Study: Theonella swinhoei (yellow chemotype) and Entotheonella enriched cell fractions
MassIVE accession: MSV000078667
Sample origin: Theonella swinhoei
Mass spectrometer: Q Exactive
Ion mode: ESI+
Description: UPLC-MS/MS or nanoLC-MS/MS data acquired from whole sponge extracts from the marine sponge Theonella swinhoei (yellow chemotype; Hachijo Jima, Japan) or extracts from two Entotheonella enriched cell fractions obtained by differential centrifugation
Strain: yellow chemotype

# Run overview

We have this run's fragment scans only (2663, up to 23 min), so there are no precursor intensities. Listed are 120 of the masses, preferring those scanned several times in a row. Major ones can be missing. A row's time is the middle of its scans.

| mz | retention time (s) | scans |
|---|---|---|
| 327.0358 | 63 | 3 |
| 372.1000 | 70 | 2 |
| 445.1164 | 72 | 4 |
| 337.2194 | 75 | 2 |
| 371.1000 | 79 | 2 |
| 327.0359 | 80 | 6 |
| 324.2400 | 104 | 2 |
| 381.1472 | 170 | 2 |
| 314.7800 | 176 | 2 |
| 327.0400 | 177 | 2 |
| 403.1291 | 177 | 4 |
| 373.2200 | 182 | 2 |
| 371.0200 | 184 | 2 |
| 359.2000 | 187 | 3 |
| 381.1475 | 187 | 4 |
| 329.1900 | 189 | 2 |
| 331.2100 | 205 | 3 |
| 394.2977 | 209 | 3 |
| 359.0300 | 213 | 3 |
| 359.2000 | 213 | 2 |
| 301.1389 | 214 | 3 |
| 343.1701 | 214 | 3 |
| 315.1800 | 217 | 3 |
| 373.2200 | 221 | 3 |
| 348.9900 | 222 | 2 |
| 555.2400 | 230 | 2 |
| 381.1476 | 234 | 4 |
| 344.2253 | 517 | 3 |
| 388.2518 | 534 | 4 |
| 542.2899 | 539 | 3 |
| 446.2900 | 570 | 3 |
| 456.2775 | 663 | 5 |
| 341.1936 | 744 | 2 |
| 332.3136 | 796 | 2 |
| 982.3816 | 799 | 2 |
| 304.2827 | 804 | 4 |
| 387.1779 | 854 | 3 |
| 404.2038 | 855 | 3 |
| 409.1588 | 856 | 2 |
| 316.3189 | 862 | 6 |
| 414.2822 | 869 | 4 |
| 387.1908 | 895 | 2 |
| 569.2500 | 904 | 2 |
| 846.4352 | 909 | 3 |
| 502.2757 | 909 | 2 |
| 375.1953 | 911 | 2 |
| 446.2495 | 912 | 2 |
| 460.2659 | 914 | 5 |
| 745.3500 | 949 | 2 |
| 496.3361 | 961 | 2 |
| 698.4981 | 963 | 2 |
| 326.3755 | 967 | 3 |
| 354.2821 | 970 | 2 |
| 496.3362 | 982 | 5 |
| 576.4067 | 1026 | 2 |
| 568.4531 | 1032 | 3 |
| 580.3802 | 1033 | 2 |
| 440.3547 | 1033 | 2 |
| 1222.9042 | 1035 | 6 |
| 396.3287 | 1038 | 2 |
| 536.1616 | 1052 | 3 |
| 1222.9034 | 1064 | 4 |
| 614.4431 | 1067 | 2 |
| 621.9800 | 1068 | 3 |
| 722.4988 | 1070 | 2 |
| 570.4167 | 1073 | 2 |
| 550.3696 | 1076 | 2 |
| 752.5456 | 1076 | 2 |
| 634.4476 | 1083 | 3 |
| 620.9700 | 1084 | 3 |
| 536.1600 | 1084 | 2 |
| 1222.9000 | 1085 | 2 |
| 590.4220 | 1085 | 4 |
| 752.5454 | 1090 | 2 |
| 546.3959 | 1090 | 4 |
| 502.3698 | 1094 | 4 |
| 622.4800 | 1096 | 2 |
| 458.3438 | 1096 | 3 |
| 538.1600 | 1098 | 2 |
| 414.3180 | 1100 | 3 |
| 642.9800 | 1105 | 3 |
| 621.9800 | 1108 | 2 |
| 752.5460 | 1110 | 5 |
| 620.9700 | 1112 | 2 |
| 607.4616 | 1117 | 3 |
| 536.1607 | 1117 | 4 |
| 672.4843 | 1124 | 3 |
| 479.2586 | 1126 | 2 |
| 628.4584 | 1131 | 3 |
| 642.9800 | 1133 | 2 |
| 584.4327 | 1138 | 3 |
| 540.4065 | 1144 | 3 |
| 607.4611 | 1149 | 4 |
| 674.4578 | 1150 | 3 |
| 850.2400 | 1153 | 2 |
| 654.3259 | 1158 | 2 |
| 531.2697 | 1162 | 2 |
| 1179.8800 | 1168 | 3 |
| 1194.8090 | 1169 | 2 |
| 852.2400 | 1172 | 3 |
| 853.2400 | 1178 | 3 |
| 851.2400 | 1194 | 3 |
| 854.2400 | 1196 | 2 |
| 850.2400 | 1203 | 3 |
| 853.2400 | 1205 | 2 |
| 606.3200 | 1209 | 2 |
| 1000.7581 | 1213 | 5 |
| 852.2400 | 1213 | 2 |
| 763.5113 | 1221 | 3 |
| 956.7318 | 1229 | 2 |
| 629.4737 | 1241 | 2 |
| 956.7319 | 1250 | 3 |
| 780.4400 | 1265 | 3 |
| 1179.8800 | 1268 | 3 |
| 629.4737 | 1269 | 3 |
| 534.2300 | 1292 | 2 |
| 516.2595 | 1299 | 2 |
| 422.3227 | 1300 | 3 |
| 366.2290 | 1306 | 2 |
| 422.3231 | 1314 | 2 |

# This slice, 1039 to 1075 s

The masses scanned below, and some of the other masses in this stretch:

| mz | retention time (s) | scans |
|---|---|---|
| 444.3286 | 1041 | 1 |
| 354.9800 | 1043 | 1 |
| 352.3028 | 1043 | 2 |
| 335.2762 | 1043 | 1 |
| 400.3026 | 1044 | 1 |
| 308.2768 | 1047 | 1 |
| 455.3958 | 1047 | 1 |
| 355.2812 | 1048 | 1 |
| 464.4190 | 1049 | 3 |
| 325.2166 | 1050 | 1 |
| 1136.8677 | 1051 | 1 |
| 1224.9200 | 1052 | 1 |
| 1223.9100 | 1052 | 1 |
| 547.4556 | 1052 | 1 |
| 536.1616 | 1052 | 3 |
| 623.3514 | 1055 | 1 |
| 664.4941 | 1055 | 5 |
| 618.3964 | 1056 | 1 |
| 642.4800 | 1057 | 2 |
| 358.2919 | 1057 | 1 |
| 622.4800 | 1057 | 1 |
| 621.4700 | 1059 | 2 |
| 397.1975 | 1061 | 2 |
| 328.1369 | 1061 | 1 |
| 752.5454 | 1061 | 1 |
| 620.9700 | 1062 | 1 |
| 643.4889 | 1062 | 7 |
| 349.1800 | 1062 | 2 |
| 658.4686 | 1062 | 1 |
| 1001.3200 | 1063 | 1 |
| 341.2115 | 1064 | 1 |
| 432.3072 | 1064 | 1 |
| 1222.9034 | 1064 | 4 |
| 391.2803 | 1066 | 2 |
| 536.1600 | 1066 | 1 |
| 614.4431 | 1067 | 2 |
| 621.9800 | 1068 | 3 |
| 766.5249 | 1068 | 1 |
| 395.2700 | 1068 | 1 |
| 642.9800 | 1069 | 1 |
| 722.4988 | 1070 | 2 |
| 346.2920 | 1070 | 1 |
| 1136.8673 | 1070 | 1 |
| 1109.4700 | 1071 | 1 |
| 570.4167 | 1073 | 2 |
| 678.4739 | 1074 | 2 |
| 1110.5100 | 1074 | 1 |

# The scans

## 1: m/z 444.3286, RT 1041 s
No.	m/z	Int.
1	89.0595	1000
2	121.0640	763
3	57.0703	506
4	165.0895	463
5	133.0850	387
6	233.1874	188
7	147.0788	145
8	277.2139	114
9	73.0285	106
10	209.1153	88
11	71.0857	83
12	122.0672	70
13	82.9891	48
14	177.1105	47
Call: Fragment formulas: 165.0895 C10H13O2+, 121.0640 C8H9O+, 57.0703 C4H9+. [M+NH4]+ of C24H42O6, probably CC(C)(C)CC(C)(C)c1ccc(OCCOCCOCCOCCOCCO)cc1. Confidence 0.73. Likely class: Benzene and substituted derivatives.
Possible structures for C24H42O6 [M+NH4]+ (probability): CC(C)(C)CC(C)(C)c1ccc(OCCOCCOCCOCCOCCO)cc1 (73%); other (27%)

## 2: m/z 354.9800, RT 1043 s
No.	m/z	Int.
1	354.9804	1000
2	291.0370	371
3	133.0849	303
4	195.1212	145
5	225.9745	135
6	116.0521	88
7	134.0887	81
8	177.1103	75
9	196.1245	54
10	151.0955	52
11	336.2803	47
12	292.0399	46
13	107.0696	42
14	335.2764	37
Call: Low-mass fragments fit 133.0849 C6H13O3+, 107.0696 C4H11O3+.

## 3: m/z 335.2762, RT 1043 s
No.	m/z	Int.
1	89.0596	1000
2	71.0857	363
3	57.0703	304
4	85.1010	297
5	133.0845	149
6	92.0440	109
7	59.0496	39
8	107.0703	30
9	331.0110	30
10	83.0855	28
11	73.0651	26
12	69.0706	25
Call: Fragment formulas: 85.1010 C6H13+, 71.0857 C5H11+, 57.0703 C4H9+. Tentatively 2-[2-[2-(2-decoxyethoxy)ethoxy]ethoxy]ethanol, CCCCCCCCCCOCCOCCOCCOCCO or a related isomer (C18H38O5, [M+H]+). Confidence 0.53. Likely class: Organooxygen compounds.
Possible structures for C18H38O5 [M+H]+ (probability): 2-[2-[2-(2-decoxyethoxy)ethoxy]ethoxy]ethanol, CCCCCCCCCCOCCOCCOCCOCCO (40%); other (60%)

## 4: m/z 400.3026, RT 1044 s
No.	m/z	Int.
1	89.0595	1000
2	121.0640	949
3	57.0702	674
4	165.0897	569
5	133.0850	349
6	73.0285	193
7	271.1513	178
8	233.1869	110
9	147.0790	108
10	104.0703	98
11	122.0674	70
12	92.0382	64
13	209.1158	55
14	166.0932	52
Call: Peaks explained: 165.0897 C10H13O2+, 121.0640 C8H9O+, 57.0702 C4H9+. The ion is C22H42NO5+. Confidence 1.00. Likely class: Benzene and substituted derivatives.

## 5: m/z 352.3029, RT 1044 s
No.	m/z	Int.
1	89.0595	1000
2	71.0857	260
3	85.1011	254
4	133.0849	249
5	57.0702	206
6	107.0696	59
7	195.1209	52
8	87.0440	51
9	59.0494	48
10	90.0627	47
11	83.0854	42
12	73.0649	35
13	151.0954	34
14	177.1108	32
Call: Appears at about the same time as scan 3, and together they fit one molecule, C18H38O5, as [M+H]+ there and [M+NH4]+ here. Assigned ions: 195.1209 C8H19O5+, 107.0696 C4H11O3+, 87.0440 C4H7O2+, 85.1011 C6H13+, 71.0857 C5H11+, 57.0702 C4H9+. Tentatively 2-[2-[2-(2-decoxyethoxy)ethoxy]ethoxy]ethanol, CCCCCCCCCCOCCOCCOCCOCCO or a related isomer (C18H38O5, [M+NH4]+). Confidence 0.53. Likely class: Organooxygen compounds.
Possible structures for C18H38O5 [M+NH4]+ (probability): 2-[2-[2-(2-decoxyethoxy)ethoxy]ethoxy]ethanol, CCCCCCCCCCOCCOCCOCCOCCO (35%); 2-[2-[2-[2-(8-methylnonoxy)ethoxy]ethoxy]ethoxy]ethanol, CC(C)CCCCCCCOCCOCCOCCOCCO (8%); other (57%)

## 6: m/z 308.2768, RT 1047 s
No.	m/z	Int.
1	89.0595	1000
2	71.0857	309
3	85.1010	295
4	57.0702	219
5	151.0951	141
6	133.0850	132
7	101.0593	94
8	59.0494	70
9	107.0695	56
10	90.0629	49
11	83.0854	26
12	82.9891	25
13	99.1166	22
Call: Peaks explained: 151.0951 C6H15O4+, 101.0593 C5H9O2+, 85.1010 C6H13+, 71.0857 C5H11+, 59.0494 C3H7O+, 57.0702 C4H9+. Tentatively 2-[2-(2-decoxyethoxy)ethoxy]ethanol, CCCCCCCCCCOCCOCCOCCO or a related isomer (C16H34O4, [M+NH4]+). Confidence 0.51. Likely class: Organooxygen compounds.
Possible structures for C16H34O4 [M+NH4]+ (probability): 2-[2-(2-decoxyethoxy)ethoxy]ethanol, CCCCCCCCCCOCCOCCOCCO (39%); 2-[2-(2-decan-2-yloxyethoxy)ethoxy]ethanol, CCCCCCCCC(C)OCCOCCOCCO (18%); other (43%)

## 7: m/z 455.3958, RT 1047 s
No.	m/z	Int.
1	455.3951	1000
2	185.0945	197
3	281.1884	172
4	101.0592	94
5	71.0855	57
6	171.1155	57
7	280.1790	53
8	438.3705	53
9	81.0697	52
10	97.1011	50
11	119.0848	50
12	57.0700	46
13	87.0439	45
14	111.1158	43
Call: Losses from the precursor: NH3 to 438.3705. Low-mass fragments fit 171.1155 C13H15+, 101.0592 C5H9O2+, 97.1011 C7H13+, 81.0697 C6H9+, 71.0855 C5H11+.

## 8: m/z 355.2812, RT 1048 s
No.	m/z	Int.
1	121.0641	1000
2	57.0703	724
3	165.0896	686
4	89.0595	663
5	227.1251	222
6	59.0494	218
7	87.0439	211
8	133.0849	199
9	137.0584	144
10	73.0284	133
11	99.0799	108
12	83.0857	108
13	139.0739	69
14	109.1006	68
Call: Fragments: 165.0896 C10H13O2+, 121.0641 C8H9O+, 57.0703 C4H9+. Best ion formula, uncertain: C21H39O4+. Confidence 0.56.

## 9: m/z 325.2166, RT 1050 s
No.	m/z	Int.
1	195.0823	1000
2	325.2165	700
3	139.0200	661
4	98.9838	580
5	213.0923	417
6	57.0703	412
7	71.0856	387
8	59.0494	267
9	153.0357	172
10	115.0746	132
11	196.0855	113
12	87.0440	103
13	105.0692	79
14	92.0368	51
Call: Low-mass fragments fit 115.0746 C6H11O2+, 105.0692 C8H9+, 87.0440 C4H7O2+, 71.0856 C5H11+, 59.0494 C3H7O+.

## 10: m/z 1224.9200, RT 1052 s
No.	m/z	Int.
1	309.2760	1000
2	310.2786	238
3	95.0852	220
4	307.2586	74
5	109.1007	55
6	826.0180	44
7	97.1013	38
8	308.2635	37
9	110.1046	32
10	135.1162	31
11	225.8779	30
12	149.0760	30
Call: Low-mass fragments fit 109.1007 C8H13+, 95.0852 C7H11+.

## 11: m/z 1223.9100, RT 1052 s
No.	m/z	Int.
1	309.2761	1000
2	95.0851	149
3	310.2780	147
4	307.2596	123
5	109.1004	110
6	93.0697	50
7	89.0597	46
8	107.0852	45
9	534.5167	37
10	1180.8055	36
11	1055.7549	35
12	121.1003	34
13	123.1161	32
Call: Low-mass fragments fit 109.1004 C8H13+, 95.0851 C7H11+.

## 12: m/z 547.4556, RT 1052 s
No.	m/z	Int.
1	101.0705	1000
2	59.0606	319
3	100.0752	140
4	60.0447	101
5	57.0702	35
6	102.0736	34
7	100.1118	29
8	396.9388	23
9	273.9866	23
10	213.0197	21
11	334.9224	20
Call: Low-mass fragments fit 101.0705 C4H9N2O+, 100.0752 C5H10NO+, 60.0447 C2H6NO+, 59.0606 C2H7N2+.

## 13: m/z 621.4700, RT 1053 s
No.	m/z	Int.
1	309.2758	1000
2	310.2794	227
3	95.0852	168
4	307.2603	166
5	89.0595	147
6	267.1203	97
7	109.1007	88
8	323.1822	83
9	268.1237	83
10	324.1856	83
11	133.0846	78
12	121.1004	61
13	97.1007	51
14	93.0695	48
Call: Best ion formula, uncertain: C33H66NO9+. What was isolated is the M+1 isotope of that ion. Confidence 0.71.

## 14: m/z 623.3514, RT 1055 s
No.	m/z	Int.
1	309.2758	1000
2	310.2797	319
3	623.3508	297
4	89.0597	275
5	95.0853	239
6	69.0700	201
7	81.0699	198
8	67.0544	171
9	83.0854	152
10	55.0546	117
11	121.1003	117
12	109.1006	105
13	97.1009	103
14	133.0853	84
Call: Low-mass fragments fit 95.0853 C7H11+, 89.0597 C4H9O2+, 81.0699 C6H9+, 69.0700 C5H9+, 67.0544 C5H7+.

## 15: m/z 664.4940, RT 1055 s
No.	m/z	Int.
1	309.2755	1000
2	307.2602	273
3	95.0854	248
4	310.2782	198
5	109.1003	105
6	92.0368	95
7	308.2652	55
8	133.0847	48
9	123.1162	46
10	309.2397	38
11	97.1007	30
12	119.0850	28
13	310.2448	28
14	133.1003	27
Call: Fragments: 307.2602 C20H35O2+, 123.1162 C9H15+, 109.1003 C8H13+, 95.0854 C7H11+. Ion C35H70NO10+, likely [M+NH4]+ of C35H66O10; structure open. Much of the strong signal is not assigned to this ion.

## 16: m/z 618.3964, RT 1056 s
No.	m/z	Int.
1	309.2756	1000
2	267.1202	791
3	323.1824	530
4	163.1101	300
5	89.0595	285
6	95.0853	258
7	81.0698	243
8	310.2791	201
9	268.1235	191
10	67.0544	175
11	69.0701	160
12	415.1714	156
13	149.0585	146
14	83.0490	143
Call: Low-mass fragments fit 95.0853 C7H11+, 89.0595 C4H9O2+, 81.0698 C6H9+, 69.0701 C5H9+, 67.0544 C5H7+.

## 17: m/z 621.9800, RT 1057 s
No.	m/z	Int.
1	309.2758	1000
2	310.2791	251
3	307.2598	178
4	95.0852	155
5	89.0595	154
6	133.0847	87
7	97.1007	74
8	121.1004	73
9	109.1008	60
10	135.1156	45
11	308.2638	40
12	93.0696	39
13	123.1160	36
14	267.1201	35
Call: Low-mass fragments fit 121.1004 C9H13+, 109.1008 C8H13+, 97.1007 C7H13+, 95.0852 C7H11+, 89.0595 C4H9O2+.

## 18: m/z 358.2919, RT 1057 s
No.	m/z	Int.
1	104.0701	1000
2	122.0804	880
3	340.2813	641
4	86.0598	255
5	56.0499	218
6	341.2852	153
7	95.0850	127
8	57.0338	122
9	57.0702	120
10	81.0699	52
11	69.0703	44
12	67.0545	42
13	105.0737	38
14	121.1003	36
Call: Assigned ions: 340.2813 C20H38NO3+, 122.0804 C4H12NO3+, 104.0701 C4H10NO2+. The ion is C20H40NO4+. Confidence 1.00.

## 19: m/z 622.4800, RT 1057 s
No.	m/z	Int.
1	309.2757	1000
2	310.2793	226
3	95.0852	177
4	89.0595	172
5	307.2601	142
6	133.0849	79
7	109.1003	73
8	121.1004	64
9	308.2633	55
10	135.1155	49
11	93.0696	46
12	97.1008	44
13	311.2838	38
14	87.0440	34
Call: Low-mass fragments fit 133.0849 C6H13O3+, 121.1004 C9H13+, 109.1003 C8H13+, 95.0852 C7H11+, 89.0595 C4H9O2+. Formula candidates: C40H64NO4+, score 0.25.

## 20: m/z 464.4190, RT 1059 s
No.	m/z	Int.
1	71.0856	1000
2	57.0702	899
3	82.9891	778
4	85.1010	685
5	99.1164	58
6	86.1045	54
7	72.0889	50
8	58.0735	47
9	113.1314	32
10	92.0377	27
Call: Best ion formula, uncertain: C26H59NO3P+. This ion alone may not settle the call. Confidence 0.88.

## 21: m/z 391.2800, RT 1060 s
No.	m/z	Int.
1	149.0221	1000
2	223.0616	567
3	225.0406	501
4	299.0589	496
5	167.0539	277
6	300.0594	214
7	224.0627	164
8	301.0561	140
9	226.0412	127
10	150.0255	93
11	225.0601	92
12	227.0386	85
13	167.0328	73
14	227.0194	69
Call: Likely siloxane background ion. Confidence 0.95.

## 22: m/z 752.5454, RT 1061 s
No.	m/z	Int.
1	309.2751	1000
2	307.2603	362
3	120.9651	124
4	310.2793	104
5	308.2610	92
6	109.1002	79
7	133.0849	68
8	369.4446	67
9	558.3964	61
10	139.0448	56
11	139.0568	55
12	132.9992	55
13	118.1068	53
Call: Low-mass fragments fit 133.0849 C6H13O3+, 109.1002 C8H13+.

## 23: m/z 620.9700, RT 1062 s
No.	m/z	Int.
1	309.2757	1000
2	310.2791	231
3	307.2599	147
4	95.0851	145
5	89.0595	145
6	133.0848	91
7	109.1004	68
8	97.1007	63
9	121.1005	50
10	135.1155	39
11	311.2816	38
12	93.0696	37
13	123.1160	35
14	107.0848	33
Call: Low-mass fragments fit 121.1005 C9H13+, 109.1004 C8H13+, 97.1007 C7H13+, 95.0851 C7H11+, 89.0595 C4H9O2+.

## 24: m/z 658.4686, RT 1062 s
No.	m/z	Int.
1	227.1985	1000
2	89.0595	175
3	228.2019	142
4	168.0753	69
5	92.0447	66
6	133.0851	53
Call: Tentatively CCCCCCCCCCCC(=O)OCCOCCOCCOCCOCCOCCOCCOCCOCCOCCO or a related isomer (C32H64O12, [M+NH4]+). Confidence 0.52. Likely class: Fatty Acyls.
Possible structures for C32H64O12 [M+NH4]+ (probability): CCCCCCCCCCCC(=O)OCCOCCOCCOCCOCCOCCOCCOCCOCCOCCO (40%); other (60%)

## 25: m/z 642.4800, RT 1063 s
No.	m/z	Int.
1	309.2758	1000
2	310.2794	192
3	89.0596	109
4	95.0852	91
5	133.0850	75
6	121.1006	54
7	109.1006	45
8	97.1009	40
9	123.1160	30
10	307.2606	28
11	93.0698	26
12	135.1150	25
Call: Low-mass fragments fit 133.0850 C6H13O3+, 121.1006 C9H13+, 95.0852 C7H11+, 89.0596 C4H9O2+. Formula candidates: C36H69NO6P+, score 0.41.

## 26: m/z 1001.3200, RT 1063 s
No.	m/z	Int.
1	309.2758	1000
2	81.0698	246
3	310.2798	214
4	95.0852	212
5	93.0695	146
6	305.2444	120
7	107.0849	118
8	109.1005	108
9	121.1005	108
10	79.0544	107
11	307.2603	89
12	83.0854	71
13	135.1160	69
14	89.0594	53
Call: Low-mass fragments fit 109.1005 C8H13+, 107.0849 C8H11+, 95.0852 C7H11+, 93.0695 C7H9+, 81.0698 C6H9+.

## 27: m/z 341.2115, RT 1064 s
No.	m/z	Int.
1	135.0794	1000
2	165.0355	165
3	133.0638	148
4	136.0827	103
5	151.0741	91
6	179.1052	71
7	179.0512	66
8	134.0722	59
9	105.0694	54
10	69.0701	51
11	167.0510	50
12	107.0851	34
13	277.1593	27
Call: Best ion formula, uncertain: C19H33O3S+. Confidence 0.51.

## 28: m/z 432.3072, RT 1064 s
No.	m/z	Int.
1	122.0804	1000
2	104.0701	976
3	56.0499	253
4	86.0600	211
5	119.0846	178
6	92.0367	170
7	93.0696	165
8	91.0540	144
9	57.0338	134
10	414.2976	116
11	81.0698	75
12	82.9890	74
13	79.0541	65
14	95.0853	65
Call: Fragment formulas: 122.0804 C4H12NO3+, 104.0701 C4H10NO2+, 86.0600 C4H8NO+, 56.0499 C3H6N+. The ion is C26H42NO4+. Confidence 1.00.

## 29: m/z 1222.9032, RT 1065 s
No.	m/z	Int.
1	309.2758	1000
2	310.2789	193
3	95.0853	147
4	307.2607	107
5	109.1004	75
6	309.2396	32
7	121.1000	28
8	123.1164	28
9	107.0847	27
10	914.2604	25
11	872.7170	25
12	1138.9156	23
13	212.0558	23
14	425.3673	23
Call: Ion C66H128NO18+, likely [2M+NH4]+ of C33H62O9; structure open. This ion alone may not settle the call. Confidence 0.88.

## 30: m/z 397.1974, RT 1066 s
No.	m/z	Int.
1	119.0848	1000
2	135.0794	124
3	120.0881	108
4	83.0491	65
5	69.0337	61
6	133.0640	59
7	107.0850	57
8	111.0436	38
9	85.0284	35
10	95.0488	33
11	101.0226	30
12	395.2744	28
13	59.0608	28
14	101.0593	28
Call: Fragments: 135.0794 C9H11O+, 119.0848 C9H11+, 83.0491 C5H7O+, 69.0337 C4H5O+. The ion is C24H29O5+. Confidence 0.96.
Possible structures for C24H30O6 [M+H-H2O]+ (probability): Dimethyldibenzylidene sorbitol, Cc1ccc(C2OC3COC(c4ccc(C)c(C)c4)OC3C(C(O)CO)O2)cc1C (21%); Cc1ccc(C)c(C2OC3COC(c4cc(C)ccc4C)OC3C(C(O)CO)O2)c1 (7%); other (72%)

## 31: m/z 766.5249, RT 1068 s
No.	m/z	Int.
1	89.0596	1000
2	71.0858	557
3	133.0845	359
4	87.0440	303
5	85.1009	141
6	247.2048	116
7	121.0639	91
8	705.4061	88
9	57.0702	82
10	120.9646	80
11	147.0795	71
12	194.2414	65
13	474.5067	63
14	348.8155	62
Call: Assigned ions: 133.0845 C6H13O3+, 89.0596 C4H9O2+, 87.0440 C4H7O2+, 71.0858 C5H11+. Tentatively CCCCCCCCCc1ccc(OCCOCCOCCOCCOCCOCCOCCOCCOCCOCCOCCOCCO)cc1 or a related isomer (C39H72O13, [M+NH4]+). Confidence 0.53. Likely class: Phenol ethers.
Possible structures for C39H72O13 [M+NH4]+ (probability): CCCCCCCCCc1ccc(OCCOCCOCCOCCOCCOCCOCCOCCOCCOCCOCCOCCO)cc1 (34%); CCCCCCC(C)(C)c1ccc(OCCOCCOCCOCCOCCOCCOCCOCCOCCOCCOCCOCCO)cc1 (10%); CCC(C)CCC(CC)c1ccc(OCCOCCOCCOCCOCCOCCOCCOCCOCCOCCOCCOCCO)cc1 (6%); CCCCC(CCCC)c1ccc(OCCOCCOCCOCCOCCOCCOCCOCCOCCOCCOCCOCCO)cc1 (3%); other (47%)

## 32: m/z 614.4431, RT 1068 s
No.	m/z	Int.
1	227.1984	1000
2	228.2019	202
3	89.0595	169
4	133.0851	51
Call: Assigned product ions: 227.1984 C14H27O2+, 133.0851 C6H13O3+, 89.0595 C4H9O2+. Tentatively CCCCCCCCCCCC(=O)OCCOCCOCCOCCOCCOCCOCCOCCOCCO or a related isomer (C30H60O11, [M+NH4]+). Confidence 0.52. Likely class: Fatty Acyls.
Possible structures for C30H60O11 [M+NH4]+ (probability): CCCCCCCCCCCC(=O)OCCOCCOCCOCCOCCOCCOCCOCCOCCO (37%); other (63%)

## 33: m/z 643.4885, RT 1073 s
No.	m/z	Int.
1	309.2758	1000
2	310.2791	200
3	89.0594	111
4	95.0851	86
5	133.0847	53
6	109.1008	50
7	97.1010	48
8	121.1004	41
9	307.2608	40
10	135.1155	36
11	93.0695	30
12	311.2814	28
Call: Formula candidates: C40H67O6+, score 0.80. The first would be C40H66O6 as [M+H]+. Assuming C40H67O6+: peaks explained: 309.2758 C20H37O2+, 109.1008 C8H13+, 97.1010 C7H13+, 95.0851 C7H11+.

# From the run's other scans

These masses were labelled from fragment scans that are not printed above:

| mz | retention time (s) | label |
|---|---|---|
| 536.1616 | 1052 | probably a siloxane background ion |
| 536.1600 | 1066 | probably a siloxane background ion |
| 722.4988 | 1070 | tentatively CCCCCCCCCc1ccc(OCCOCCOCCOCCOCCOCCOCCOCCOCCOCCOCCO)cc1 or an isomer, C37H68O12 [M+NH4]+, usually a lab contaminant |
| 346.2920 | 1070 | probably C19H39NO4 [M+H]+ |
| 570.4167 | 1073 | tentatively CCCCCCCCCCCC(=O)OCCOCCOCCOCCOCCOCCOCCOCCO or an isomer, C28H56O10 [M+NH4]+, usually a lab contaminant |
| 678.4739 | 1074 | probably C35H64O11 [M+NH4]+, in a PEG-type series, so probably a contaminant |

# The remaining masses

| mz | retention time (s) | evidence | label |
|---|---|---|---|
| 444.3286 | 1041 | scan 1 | likely CC(C)(C)CC(C)(C)c1ccc(OCCOCCOCCOCCOCCO)cc1, C24H42O6 [M+NH4]+, usually a lab contaminant |
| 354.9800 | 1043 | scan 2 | not assigned |
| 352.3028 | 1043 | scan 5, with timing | probably [M+NH4]+ of the molecule that gives 335.2762 (C18H38O5), usually a lab contaminant |
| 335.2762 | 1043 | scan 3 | tentatively 2-[2-[2-(2-decoxyethoxy)ethoxy]ethoxy]ethanol or an isomer, C18H38O5 [M+H]+, usually a lab contaminant |
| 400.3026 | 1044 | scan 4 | C22H42NO5+, in a PEG-type series, so probably a contaminant |
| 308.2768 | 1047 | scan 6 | tentatively 2-[2-(2-decoxyethoxy)ethoxy]ethanol or an isomer, C16H34O4 [M+NH4]+, usually a lab contaminant |
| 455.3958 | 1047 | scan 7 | not assigned |
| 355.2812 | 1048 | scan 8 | tentatively C21H39O4+ |
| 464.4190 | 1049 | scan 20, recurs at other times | tentatively C26H59NO3P+ (perhaps background, or a peak's tail) |
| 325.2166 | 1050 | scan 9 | not assigned |
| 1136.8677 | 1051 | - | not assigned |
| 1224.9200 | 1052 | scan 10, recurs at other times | not assigned (perhaps background, or a peak's tail) |
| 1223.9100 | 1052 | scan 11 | not assigned |
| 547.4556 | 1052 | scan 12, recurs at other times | not assigned (perhaps background, or a peak's tail) |
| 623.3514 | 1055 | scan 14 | not assigned |
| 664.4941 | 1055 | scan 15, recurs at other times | probably C35H66O10 [M+NH4]+ (the spectrum may be mixed) (perhaps background, or a peak's tail) |
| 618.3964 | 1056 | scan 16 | not assigned |
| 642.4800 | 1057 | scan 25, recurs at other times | not assigned (perhaps background, or a peak's tail) |
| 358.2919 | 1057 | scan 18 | C20H40NO4+ |
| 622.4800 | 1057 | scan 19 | not assigned |
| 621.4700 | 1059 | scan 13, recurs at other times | perhaps an isotope peak of C33H66NO9+ (perhaps background, or a peak's tail) |
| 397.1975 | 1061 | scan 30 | C24H29O5+ |
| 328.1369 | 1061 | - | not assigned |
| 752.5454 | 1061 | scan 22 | not assigned |
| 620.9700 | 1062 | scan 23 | not assigned |
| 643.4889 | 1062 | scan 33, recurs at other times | not assigned (perhaps background, or a peak's tail) |
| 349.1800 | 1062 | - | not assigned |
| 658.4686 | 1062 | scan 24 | tentatively CCCCCCCCCCCC(=O)OCCOCCOCCOCCOCCOCCOCCOCCOCCOCCO or an isomer, C32H64O12 [M+NH4]+, usually a lab contaminant |
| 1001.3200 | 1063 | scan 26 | not assigned |
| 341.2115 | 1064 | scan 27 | tentatively C19H33O3S+ |
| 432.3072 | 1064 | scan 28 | C26H42NO4+ |
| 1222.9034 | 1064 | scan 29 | probably C33H62O9 [2M+NH4]+ |
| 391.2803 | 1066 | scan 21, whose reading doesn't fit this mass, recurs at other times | not assigned (perhaps background, or a peak's tail) |
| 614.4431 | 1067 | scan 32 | tentatively CCCCCCCCCCCC(=O)OCCOCCOCCOCCOCCOCCOCCOCCOCCO or an isomer, C30H60O11 [M+NH4]+, usually a lab contaminant |
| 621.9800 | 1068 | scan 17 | not assigned |
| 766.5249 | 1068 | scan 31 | tentatively CCCCCCCCCc1ccc(OCCOCCOCCOCCOCCOCCOCCOCCOCCOCCOCCOCCO)cc1 or an isomer, C39H72O13 [M+NH4]+, usually a lab contaminant |
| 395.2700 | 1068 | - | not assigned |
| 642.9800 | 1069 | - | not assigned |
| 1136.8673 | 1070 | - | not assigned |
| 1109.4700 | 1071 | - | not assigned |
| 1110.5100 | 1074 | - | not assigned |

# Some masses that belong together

- At 1043 s, 2 masses probably come from one molecule, tentatively 2-[2-[2-(2-decoxyethoxy)ethoxy]ethoxy]ethanol or an isomer (C18H38O5), usually a lab contaminant: 335.2762 [M+H]+ and 352.3028 [M+NH4]+.